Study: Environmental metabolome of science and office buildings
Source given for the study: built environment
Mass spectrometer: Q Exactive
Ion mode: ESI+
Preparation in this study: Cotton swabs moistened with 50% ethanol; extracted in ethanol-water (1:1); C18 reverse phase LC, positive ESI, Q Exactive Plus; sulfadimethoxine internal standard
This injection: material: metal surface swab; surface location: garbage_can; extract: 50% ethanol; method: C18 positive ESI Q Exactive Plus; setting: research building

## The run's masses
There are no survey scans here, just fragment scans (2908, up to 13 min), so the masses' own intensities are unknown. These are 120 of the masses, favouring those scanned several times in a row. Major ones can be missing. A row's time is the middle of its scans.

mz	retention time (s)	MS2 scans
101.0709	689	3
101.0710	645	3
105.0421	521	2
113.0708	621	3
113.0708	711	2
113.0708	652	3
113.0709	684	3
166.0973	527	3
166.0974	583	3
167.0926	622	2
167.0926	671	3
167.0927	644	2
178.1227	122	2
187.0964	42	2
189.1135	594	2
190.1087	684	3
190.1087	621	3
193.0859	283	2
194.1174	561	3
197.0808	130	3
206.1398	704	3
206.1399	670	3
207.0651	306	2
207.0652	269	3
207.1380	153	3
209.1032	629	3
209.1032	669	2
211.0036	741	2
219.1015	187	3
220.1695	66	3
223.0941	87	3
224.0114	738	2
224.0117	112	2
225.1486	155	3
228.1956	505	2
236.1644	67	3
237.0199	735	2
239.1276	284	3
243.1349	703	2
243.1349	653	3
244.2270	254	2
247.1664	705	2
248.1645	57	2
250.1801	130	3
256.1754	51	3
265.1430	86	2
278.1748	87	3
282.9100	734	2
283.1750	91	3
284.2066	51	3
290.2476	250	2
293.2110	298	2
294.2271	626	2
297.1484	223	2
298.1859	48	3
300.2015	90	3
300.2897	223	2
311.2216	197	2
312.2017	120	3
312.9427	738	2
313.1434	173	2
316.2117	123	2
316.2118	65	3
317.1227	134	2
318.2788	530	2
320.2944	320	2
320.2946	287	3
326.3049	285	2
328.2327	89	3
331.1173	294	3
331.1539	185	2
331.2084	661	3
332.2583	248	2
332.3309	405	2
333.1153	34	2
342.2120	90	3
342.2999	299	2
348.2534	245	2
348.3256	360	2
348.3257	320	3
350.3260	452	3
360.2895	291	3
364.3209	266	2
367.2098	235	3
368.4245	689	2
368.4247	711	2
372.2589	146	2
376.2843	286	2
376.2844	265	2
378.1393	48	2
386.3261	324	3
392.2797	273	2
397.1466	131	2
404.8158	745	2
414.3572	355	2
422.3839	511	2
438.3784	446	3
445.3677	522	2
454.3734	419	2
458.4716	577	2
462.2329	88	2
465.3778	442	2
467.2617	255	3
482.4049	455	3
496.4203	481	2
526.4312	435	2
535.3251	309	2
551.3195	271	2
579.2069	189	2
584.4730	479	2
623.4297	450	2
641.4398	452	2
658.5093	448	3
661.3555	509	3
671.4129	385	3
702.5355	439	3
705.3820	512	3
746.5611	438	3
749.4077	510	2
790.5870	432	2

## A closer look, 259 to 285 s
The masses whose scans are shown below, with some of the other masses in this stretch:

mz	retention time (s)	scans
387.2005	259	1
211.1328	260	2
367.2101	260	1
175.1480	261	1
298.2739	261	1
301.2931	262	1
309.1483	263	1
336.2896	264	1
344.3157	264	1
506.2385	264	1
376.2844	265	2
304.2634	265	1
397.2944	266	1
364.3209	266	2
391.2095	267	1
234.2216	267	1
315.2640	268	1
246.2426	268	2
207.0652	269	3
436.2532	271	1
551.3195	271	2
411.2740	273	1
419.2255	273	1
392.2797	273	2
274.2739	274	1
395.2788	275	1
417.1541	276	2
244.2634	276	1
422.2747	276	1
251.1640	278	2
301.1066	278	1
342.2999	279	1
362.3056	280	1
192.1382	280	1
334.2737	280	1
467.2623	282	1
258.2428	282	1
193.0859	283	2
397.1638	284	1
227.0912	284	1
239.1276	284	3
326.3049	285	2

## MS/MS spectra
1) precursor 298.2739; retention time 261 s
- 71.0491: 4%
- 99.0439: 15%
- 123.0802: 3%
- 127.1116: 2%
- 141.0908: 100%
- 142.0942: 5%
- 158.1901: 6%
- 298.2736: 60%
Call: Composition C18H36NO2+; not identified further. Confidence 1.00.
Assigned peaks: m/z 298.2736 C18H36NO2+ (precursor) | m/z 158.1901 C10H24N+ (C8H12O2 lost) | m/z 141.0908 C8H13O2+ (C10H23N lost) | m/z 99.0439 C5H7O2+ (C13H29N lost) | m/z 71.0491 C4H7O+

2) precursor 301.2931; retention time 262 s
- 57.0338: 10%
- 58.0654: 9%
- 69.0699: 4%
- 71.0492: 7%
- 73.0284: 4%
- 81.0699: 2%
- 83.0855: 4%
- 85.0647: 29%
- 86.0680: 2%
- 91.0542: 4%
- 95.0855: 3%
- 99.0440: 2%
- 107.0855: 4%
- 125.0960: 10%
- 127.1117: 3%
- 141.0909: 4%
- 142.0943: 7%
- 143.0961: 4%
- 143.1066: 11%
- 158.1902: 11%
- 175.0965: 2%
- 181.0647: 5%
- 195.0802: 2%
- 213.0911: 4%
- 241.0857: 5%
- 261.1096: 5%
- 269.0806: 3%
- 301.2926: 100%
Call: By mass alone: 99.0440 C5H7O2+, 95.0855 C7H11+, 91.0542 C7H7+, 85.0647 C5H9O+, 83.0855 C6H11+, 81.0699 C6H9+, 73.0284 C3H5O2+, 71.0492 C4H7O+, 69.0699 C5H9+, 58.0654 C3H8N+, 57.0338 C3H5O+.

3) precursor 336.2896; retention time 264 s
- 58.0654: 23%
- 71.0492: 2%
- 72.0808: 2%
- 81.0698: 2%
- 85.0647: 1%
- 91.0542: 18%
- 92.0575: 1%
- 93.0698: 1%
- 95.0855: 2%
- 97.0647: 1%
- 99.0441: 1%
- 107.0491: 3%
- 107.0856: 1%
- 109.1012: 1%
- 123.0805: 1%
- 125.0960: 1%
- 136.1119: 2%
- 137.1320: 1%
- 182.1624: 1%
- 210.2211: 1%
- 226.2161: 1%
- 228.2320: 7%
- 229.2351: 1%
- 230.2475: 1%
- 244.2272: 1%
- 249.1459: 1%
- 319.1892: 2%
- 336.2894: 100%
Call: Composition C21H38NO2+; not identified further. Confidence 1.00. Likely class: Benzene and substituted derivatives.
Assigned peaks: m/z 336.2894 C21H38NO2+ (precursor) | m/z 244.2272 C14H30NO2+ (C7H8 lost) | m/z 230.2475 C14H32NO+ (C7H6O lost) | m/z 228.2320 C14H30NO+ (C7H8O lost) | m/z 226.2161 C14H28NO+ (C7H10O lost) | m/z 210.2211 C14H28N+ (C7H10O2 lost) | m/z 136.1119 C9H14N+ | m/z 125.0960 C8H13O+ | m/z 109.1012 C8H13+ | m/z 107.0491 C7H7O+ | m/z 97.0647 C6H9O+ | m/z 95.0855 C7H11+ | m/z 91.0542 C7H7+ | m/z 81.0698 C6H9+ | m/z 72.0808 C4H10N+ | m/z 71.0492 C4H7O+ | m/z 58.0654 C3H8N+

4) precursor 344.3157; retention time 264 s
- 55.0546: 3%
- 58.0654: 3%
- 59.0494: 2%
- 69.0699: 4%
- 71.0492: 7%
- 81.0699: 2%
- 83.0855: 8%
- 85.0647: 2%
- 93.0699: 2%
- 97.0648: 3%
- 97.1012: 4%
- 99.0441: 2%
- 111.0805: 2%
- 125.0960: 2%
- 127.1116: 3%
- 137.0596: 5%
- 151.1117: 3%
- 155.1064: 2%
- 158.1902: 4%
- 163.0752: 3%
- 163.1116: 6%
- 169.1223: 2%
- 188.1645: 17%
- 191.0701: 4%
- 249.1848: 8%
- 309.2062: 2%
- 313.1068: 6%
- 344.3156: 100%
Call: Tentative composition C20H42NO3+. Confidence 0.86.
Assigned peaks: m/z 344.3156 C20H42NO3+ (precursor) | m/z 188.1645 C10H22NO2+ (C10H20O lost) | m/z 169.1223 C10H17O2+ | m/z 163.1116 C11H15O+ | m/z 158.1902 C10H24N+ (C10H18O3 lost) | m/z 155.1064 C9H15O2+ | m/z 151.1117 C10H15O+ | m/z 127.1116 C8H15O+ | m/z 125.0960 C8H13O+ | m/z 111.0805 C7H11O+ | m/z 99.0441 C5H7O2+ | m/z 97.1012 C7H13+ | m/z 97.0648 C6H9O+ | m/z 93.0699 C7H9+ | m/z 85.0647 C5H9O+ | m/z 83.0855 C6H11+ | m/z 81.0699 C6H9+ | m/z 71.0492 C4H7O+ | m/z 69.0699 C5H9+ | m/z 59.0494 C3H7O+ | m/z 58.0654 C3H8N+ | m/z 55.0546 C4H7+

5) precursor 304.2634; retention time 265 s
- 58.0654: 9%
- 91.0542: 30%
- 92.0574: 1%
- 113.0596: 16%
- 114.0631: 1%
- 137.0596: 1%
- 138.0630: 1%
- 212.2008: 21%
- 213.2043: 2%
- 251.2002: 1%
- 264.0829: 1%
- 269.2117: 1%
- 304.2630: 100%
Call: Ion C20H34NO+, likely [M]+ of C20H34NO; structure open. Confidence 0.90. Likely class: Benzene and substituted derivatives.
Ranked candidates for C20H34NO [M]+: CC(=O)CCCCCCCCC[N+](C)(C)Cc1ccccc1 (in silico), p=22% | other, p=78%
Assigned peaks: m/z 304.2630 C20H34NO+ (precursor) | m/z 212.2008 C13H26NO+ (C7H8 lost) | m/z 91.0542 C7H7+ | m/z 58.0654 C3H8N+

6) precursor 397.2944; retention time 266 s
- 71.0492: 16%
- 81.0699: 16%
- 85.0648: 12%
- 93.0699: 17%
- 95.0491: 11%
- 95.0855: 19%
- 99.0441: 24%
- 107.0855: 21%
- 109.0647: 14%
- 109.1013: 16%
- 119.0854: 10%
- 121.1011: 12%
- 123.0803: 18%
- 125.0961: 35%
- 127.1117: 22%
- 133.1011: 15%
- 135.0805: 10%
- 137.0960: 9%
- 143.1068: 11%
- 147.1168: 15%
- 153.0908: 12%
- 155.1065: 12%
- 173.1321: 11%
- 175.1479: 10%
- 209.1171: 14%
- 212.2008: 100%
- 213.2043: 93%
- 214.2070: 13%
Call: Ion C23H41O5+, likely [M+H]+ of C23H40O5; structure open. Confidence 0.83.
Assigned peaks: m/z 209.1171 C12H17O3+ (C11H24O2 lost) | m/z 175.1479 C13H19+ | m/z 173.1321 C13H17+ | m/z 155.1065 C9H15O2+ | m/z 153.0908 C9H13O2+ | m/z 147.1168 C11H15+ | m/z 143.1068 C8H15O2+ | m/z 137.0960 C9H13O+ | m/z 135.0805 C9H11O+ | m/z 133.1011 C10H13+ | m/z 127.1117 C8H15O+ | m/z 125.0961 C8H13O+ | m/z 123.0803 C8H11O+ | m/z 121.1011 C9H13+ | m/z 119.0854 C9H11+ | m/z 109.1013 C8H13+ | m/z 109.0647 C7H9O+ | m/z 107.0855 C8H11+ | m/z 99.0441 C5H7O2+ | m/z 95.0855 C7H11+ | m/z 95.0491 C6H7O+ | m/z 93.0699 C7H9+ | m/z 85.0648 C5H9O+ | m/z 81.0699 C6H9+ | m/z 71.0492 C4H7O+

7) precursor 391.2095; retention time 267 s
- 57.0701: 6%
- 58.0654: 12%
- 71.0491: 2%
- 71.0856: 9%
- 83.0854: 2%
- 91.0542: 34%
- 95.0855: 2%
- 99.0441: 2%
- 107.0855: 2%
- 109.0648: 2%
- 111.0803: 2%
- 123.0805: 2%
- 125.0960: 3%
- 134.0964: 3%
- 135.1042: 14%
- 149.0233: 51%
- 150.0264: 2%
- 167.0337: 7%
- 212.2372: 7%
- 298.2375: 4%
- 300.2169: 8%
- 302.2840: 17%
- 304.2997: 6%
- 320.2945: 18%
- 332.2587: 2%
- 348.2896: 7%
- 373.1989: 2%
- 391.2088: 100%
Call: Composition C20H32NaO6+; not identified further. Confidence 0.95.
Assigned peaks: m/z 391.2088 C20H32NaO6+ (precursor) | m/z 373.1989 C20H30NaO5+ (H2O lost) | m/z 167.0337 C8H7O4+ | m/z 149.0233 C8H5O3+ | m/z 125.0960 C8H13O+ | m/z 109.0648 C7H9O+ | m/z 99.0441 C5H7O2+ | m/z 95.0855 C7H11+ | m/z 91.0542 C7H7+ | m/z 83.0854 C6H11+ | m/z 71.0856 C5H11+ | m/z 57.0701 C4H9+

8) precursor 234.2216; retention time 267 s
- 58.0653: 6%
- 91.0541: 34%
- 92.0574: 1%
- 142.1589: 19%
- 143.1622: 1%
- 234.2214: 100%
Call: Ion C16H28N+, likely [M+H]+ of C16H27N; structure open. Confidence 0.94. Likely class: Benzene and substituted derivatives.
Assigned peaks: m/z 234.2214 C16H28N+ (precursor) | m/z 142.1589 C9H20N+ (C7H8 lost) | m/z 91.0541 C7H7+ (C9H21N lost) | m/z 58.0653 C3H8N+ (C13H20 lost)

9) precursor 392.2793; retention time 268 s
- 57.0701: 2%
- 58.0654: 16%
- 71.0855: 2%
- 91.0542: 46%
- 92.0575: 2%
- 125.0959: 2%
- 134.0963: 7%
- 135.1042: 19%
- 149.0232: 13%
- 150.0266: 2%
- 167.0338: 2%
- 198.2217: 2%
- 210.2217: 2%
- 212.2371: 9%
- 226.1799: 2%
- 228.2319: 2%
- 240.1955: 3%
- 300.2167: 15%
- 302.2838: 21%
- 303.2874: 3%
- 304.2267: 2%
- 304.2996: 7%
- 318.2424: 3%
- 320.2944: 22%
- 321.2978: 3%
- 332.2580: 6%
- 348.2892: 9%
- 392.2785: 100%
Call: Composition C23H38NO4+; not identified further. Confidence 0.97.
Assigned peaks: m/z 392.2785 C23H38NO4+ (precursor) | m/z 348.2892 C22H38NO2+ (CO2 lost) | m/z 332.2580 C21H34NO2+ (C2H4O2 lost) | m/z 320.2944 C21H38NO+ (C2O3 lost) | m/z 318.2424 C20H32NO2+ (C3H6O2 lost) | m/z 304.2996 C21H38N+ (C2O4 lost) | m/z 304.2267 C19H30NO2+ (C4H8O2 lost) | m/z 302.2838 C21H36N+ (C2H2O4 lost) | m/z 300.2167 C16H30NO4+ (C7H8 lost) | m/z 240.1955 C14H26NO2+ (C9H12O2 lost) | m/z 228.2319 C14H30NO+ (C9H8O3 lost) | m/z 212.2371 C14H30N+ (C9H8O4 lost) | m/z 167.0338 C8H7O4+ | m/z 149.0232 C8H5O3+ | m/z 135.1042 C9H13N+• | m/z 134.0963 C9H12N+ | m/z 91.0542 C7H7+ | m/z 71.0855 C5H11+ | m/z 58.0654 C3H8N+

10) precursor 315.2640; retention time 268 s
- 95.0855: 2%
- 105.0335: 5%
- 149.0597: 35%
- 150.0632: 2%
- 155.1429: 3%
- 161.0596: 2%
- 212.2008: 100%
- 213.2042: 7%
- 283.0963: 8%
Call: Composition C17H35N2O3+; not identified further. Confidence 0.99.
Ranked candidates for C17H34N2O3 [M+H]+: 2-[3-(decanoylamino)propyl-dimethylazaniumyl]acetate, CCCCCCCCCC(=O)NCCC[N+](C)(C)CC(=O)[O-], p=53% | other, p=47%
Assigned peaks: m/z 212.2008 C13H26NO+ (C4H9NO2 lost) | m/z 149.0597 C9H9O2+ | m/z 105.0335 C7H5O+

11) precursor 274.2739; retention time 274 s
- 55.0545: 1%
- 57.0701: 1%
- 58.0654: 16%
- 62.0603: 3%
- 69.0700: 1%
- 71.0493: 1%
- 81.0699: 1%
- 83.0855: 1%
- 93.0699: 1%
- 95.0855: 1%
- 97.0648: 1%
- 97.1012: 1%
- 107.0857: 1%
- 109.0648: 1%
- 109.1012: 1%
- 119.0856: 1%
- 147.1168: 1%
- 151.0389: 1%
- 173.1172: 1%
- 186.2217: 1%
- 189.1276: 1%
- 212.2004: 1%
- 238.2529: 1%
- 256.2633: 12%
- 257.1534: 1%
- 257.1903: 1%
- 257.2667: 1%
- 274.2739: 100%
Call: Ion C16H36NO2+, likely [M+H]+ of C16H35NO2; structure open. Confidence 0.82.
Ranked candidates for C16H35NO2 [M+H]+: 2-hydroxy-N,N-dimethyltetradecan-1-amine oxide, CCCCCCCCCCCCC(O)C[N+](C)(C)[O-], p=23% | other, p=77%
Assigned peaks: m/z 274.2739 C16H36NO2+ (precursor) | m/z 256.2633 C16H34NO+ (H2O lost) | m/z 238.2529 C16H32N+ (2 H2O lost) | m/z 212.2004 C13H26NO+ | m/z 186.2217 C12H28N+ (C4H8O2 lost) | m/z 109.1012 C8H13+ | m/z 97.1012 C7H13+ | m/z 95.0855 C7H11+ | m/z 83.0855 C6H11+ | m/z 81.0699 C6H9+ | m/z 71.0493 C4H7O+ | m/z 69.0700 C5H9+ | m/z 62.0603 C2H8NO+ | m/z 58.0654 C3H8N+ | m/z 55.0545 C4H7+

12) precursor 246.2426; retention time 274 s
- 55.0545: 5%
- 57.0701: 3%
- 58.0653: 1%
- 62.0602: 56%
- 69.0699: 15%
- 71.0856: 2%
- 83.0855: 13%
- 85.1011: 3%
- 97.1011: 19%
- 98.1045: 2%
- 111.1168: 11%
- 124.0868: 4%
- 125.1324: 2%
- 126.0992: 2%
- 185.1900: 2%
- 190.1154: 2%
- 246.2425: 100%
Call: Ion C14H32NO2+, likely [M+H]+ of C14H31NO2; structure open. Confidence 0.86.
Assigned peaks: m/z 246.2425 C14H32NO2+ (precursor) | m/z 111.1168 C8H15+ | m/z 97.1011 C7H13+ | m/z 85.1011 C6H13+ (C8H19NO2 lost) | m/z 83.0855 C6H11+ | m/z 71.0856 C5H11+ (C9H21NO2 lost) | m/z 69.0699 C5H9+ | m/z 62.0602 C2H8NO+ (C12H24O lost) | m/z 57.0701 C4H9+ (C10H23NO2 lost) | m/z 55.0545 C4H7+

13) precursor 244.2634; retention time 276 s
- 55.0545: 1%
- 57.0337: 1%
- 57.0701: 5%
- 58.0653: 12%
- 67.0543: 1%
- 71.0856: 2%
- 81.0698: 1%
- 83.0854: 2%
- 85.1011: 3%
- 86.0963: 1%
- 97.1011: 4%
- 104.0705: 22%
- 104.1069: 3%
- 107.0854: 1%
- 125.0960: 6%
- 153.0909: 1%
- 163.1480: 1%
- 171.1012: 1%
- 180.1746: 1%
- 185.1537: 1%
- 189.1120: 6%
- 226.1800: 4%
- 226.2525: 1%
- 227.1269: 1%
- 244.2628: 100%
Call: Ion C15H34NO+, likely [M+H]+ of C15H33NO; structure open.

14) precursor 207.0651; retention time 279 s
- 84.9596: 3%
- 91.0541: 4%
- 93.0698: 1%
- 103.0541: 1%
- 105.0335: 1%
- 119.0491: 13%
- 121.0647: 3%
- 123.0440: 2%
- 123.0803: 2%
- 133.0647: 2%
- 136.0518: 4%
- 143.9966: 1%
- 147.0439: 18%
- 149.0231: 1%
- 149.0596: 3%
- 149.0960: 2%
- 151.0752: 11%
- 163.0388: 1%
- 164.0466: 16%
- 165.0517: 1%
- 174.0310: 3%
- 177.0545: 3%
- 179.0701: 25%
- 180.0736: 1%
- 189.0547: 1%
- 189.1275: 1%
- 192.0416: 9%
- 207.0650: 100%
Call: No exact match. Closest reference: 3,4-Dimethoxycinnamic acid, COc1ccc(C=CC(=O)O)cc1OC ([M+H-H2O]+ 191.0703), shifted by +15.9949 (+O). That gives C11H11O4+. The scaffold is a hypothesis.
Assigned peaks: m/z 207.0650 C11H11O4+ (precursor) | m/z 192.0416 C10H8O4+• | m/z 179.0701 C10H11O3+ (CO lost) | m/z 177.0545 C10H9O3+ (CH2O lost) | m/z 164.0466 C9H8O3+• | m/z 163.0388 C9H7O3+ (C2H4O lost) | m/z 151.0752 C9H11O2+ (C2O2 lost) | m/z 149.0596 C9H9O2+ (C2H2O2 lost) | m/z 149.0231 C8H5O3+ (C3H6O lost) | m/z 147.0439 C9H7O2+ (C2H4O2 lost) | m/z 136.0518 C8H8O2+• | m/z 133.0647 C9H9O+ (C2H2O3 lost) | m/z 123.0440 C7H7O2+ (C4H4O2 lost) | m/z 121.0647 C8H9O+ (C3H2O3 lost) | m/z 119.0491 C8H7O+ (C3H4O3 lost) | m/z 105.0335 C7H5O+ (C4H6O3 lost) | m/z 103.0541 C8H7+ (C3H4O4 lost) | m/z 91.0541 C7H7+ (C4H4O4 lost)

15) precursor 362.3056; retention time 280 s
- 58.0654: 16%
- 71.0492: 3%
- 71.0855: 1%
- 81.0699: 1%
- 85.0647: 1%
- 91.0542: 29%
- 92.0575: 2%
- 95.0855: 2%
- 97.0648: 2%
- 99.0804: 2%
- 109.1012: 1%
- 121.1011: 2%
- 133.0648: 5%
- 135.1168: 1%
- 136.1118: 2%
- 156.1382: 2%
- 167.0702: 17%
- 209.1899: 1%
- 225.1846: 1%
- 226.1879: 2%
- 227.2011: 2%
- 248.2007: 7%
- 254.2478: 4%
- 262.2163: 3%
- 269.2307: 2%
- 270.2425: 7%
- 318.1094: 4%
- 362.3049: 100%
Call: Ion C23H40NO2+, likely [M]+ of C23H40NO2; structure open. Confidence 0.91. Likely class: Benzene and substituted derivatives.
Ranked candidates for C23H40NO2 [M]+: C[N+](C)(CCCCCCCCCCCCCC(=O)O)Cc1ccccc1, p=16% | other, p=84%
Assigned peaks: m/z 362.3049 C23H40NO2+ (precursor) | m/z 270.2425 C16H32NO2+ (C7H8 lost) | m/z 262.2163 C17H28NO+ (C6H12O lost) | m/z 254.2478 C16H32NO+ (C7H8O lost) | m/z 248.2007 C16H26NO+ (C7H14O lost) | m/z 227.2011 C14H27O2+ (C9H13N lost) | m/z 156.1382 C9H18NO+ | m/z 136.1118 C9H14N+ | m/z 133.0648 C9H9O+ | m/z 121.1011 C9H13+ | m/z 109.1012 C8H13+ | m/z 99.0804 C6H11O+ | m/z 97.0648 C6H9O+ | m/z 95.0855 C7H11+ | m/z 91.0542 C7H7+ | m/z 85.0647 C5H9O+ | m/z 81.0699 C6H9+ | m/z 71.0492 C4H7O+ | m/z 58.0654 C3H8N+

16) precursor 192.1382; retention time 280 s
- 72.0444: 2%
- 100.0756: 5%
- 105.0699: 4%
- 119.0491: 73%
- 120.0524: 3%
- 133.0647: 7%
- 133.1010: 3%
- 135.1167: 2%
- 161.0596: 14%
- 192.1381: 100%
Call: Composition C12H18NO+; not identified further. Confidence 1.00.
Assigned peaks: m/z 192.1381 C12H18NO+ (precursor) | m/z 133.0647 C9H9O+ (C3H9N lost) | m/z 119.0491 C8H7O+ (C4H11N lost) | m/z 105.0699 C8H9+ (C4H9NO lost) | m/z 100.0756 C5H10NO+ (C7H8 lost)

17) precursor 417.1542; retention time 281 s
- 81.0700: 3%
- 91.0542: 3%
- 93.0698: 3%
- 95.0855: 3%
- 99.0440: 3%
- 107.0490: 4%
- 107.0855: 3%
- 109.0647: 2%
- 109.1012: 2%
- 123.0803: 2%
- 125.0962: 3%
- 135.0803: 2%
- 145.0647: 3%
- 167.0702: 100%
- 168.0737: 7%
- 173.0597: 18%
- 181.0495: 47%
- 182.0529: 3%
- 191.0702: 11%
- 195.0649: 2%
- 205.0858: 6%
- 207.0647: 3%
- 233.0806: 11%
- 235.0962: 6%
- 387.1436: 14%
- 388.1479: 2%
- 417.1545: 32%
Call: Composition C22H25O8+; not identified further. Confidence 0.97.
Assigned peaks: m/z 417.1545 C22H25O8+ (precursor) | m/z 387.1436 C21H23O7+ (CH2O lost) | m/z 235.0962 C13H15O4+ (C9H10O4 lost) | m/z 233.0806 C13H13O4+ (C9H12O4 lost) | m/z 205.0858 C12H13O3+ | m/z 191.0702 C11H11O3+ | m/z 181.0495 C9H9O4+ | m/z 173.0597 C11H9O2+ | m/z 167.0702 C9H11O3+ | m/z 107.0490 C7H7O+

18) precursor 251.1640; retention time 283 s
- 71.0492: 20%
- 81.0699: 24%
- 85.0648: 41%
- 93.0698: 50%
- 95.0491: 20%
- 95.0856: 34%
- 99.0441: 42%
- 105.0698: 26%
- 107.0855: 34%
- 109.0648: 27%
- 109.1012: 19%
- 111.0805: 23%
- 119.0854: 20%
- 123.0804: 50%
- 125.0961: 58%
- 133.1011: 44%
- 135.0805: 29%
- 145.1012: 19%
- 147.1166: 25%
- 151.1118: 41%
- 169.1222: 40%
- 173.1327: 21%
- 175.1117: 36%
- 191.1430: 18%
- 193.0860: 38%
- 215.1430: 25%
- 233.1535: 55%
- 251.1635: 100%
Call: Ion C15H23O3+, likely [M+H]+ of C15H22O3; structure open. Confidence 0.77.
Assigned peaks: m/z 251.1635 C15H23O3+ (precursor) | m/z 233.1535 C15H21O2+ (H2O lost) | m/z 215.1430 C15H19O+ (2 H2O lost) | m/z 193.0860 C11H13O3+ (C4H10 lost) | m/z 191.1430 C13H19O+ (C2H4O2 lost) | m/z 175.1117 C12H15O+ (C3H8O2 lost) | m/z 173.1327 C13H17+ (C2H6O3 lost) | m/z 169.1222 C10H17O2+ (C5H6O lost) | m/z 151.1118 C10H15O+ (C5H8O2 lost) | m/z 147.1166 C11H15+ (C4H8O3 lost) | m/z 145.1012 C11H13+ (C4H10O3 lost) | m/z 135.0805 C9H11O+ (C6H12O2 lost) | m/z 133.1011 C10H13+ (C5H10O3 lost) | m/z 125.0961 C8H13O+ (C7H10O2 lost) | m/z 123.0804 C8H11O+ (C7H12O2 lost) | m/z 119.0854 C9H11+ (C6H12O3 lost) | m/z 111.0805 C7H11O+ (C8H12O2 lost) | m/z 109.1012 C8H13+ (C7H10O3 lost) | m/z 109.0648 C7H9O+ (C8H14O2 lost) | m/z 107.0855 C8H11+ (C7H12O3 lost) | m/z 105.0698 C8H9+ (C7H14O3 lost) | m/z 99.0441 C5H7O2+ (C10H16O lost) | m/z 95.0856 C7H11+ (C8H12O3 lost) | m/z 95.0491 C6H7O+ (C9H16O2 lost) | m/z 93.0698 C7H9+ (C8H14O3 lost) | m/z 85.0648 C5H9O+ (C10H14O2 lost) | m/z 81.0699 C6H9+ (C9H14O3 lost) | m/z 71.0492 C4H7O+ (C11H16O2 lost)

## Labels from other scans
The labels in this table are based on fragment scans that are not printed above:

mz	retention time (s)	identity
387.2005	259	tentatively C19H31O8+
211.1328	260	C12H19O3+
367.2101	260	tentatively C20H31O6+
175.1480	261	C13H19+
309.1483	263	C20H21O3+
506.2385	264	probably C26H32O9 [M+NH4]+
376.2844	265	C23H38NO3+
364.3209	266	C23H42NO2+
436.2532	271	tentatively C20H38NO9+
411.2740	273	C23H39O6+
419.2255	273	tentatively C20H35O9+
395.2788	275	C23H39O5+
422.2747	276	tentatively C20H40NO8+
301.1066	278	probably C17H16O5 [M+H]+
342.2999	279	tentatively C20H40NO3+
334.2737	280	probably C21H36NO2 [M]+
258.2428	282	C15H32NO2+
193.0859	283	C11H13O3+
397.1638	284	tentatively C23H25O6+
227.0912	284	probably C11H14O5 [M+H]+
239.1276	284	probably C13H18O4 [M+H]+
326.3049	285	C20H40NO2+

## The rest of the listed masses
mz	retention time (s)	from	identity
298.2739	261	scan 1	C18H36NO2+
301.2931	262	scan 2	unlabelled
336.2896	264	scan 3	C21H38NO2+
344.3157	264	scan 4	tentatively C20H42NO3+
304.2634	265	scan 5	probably C20H34NO [M]+
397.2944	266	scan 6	probably C23H40O5 [M+H]+
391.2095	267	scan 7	C20H32NaO6+
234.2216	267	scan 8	probably C16H27N [M+H]+
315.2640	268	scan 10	C17H35N2O3+
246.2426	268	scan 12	probably C14H31NO2 [M+H]+
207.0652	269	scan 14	C11H11O4+
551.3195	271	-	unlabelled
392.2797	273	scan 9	C23H38NO4+
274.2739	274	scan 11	probably C16H35NO2 [M+H]+
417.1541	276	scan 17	C22H25O8+
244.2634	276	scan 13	probably C15H33NO [M+H]+
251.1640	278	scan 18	probably C15H22O3 [M+H]+
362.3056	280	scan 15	probably C23H40NO2 [M]+
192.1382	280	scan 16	C12H18NO+
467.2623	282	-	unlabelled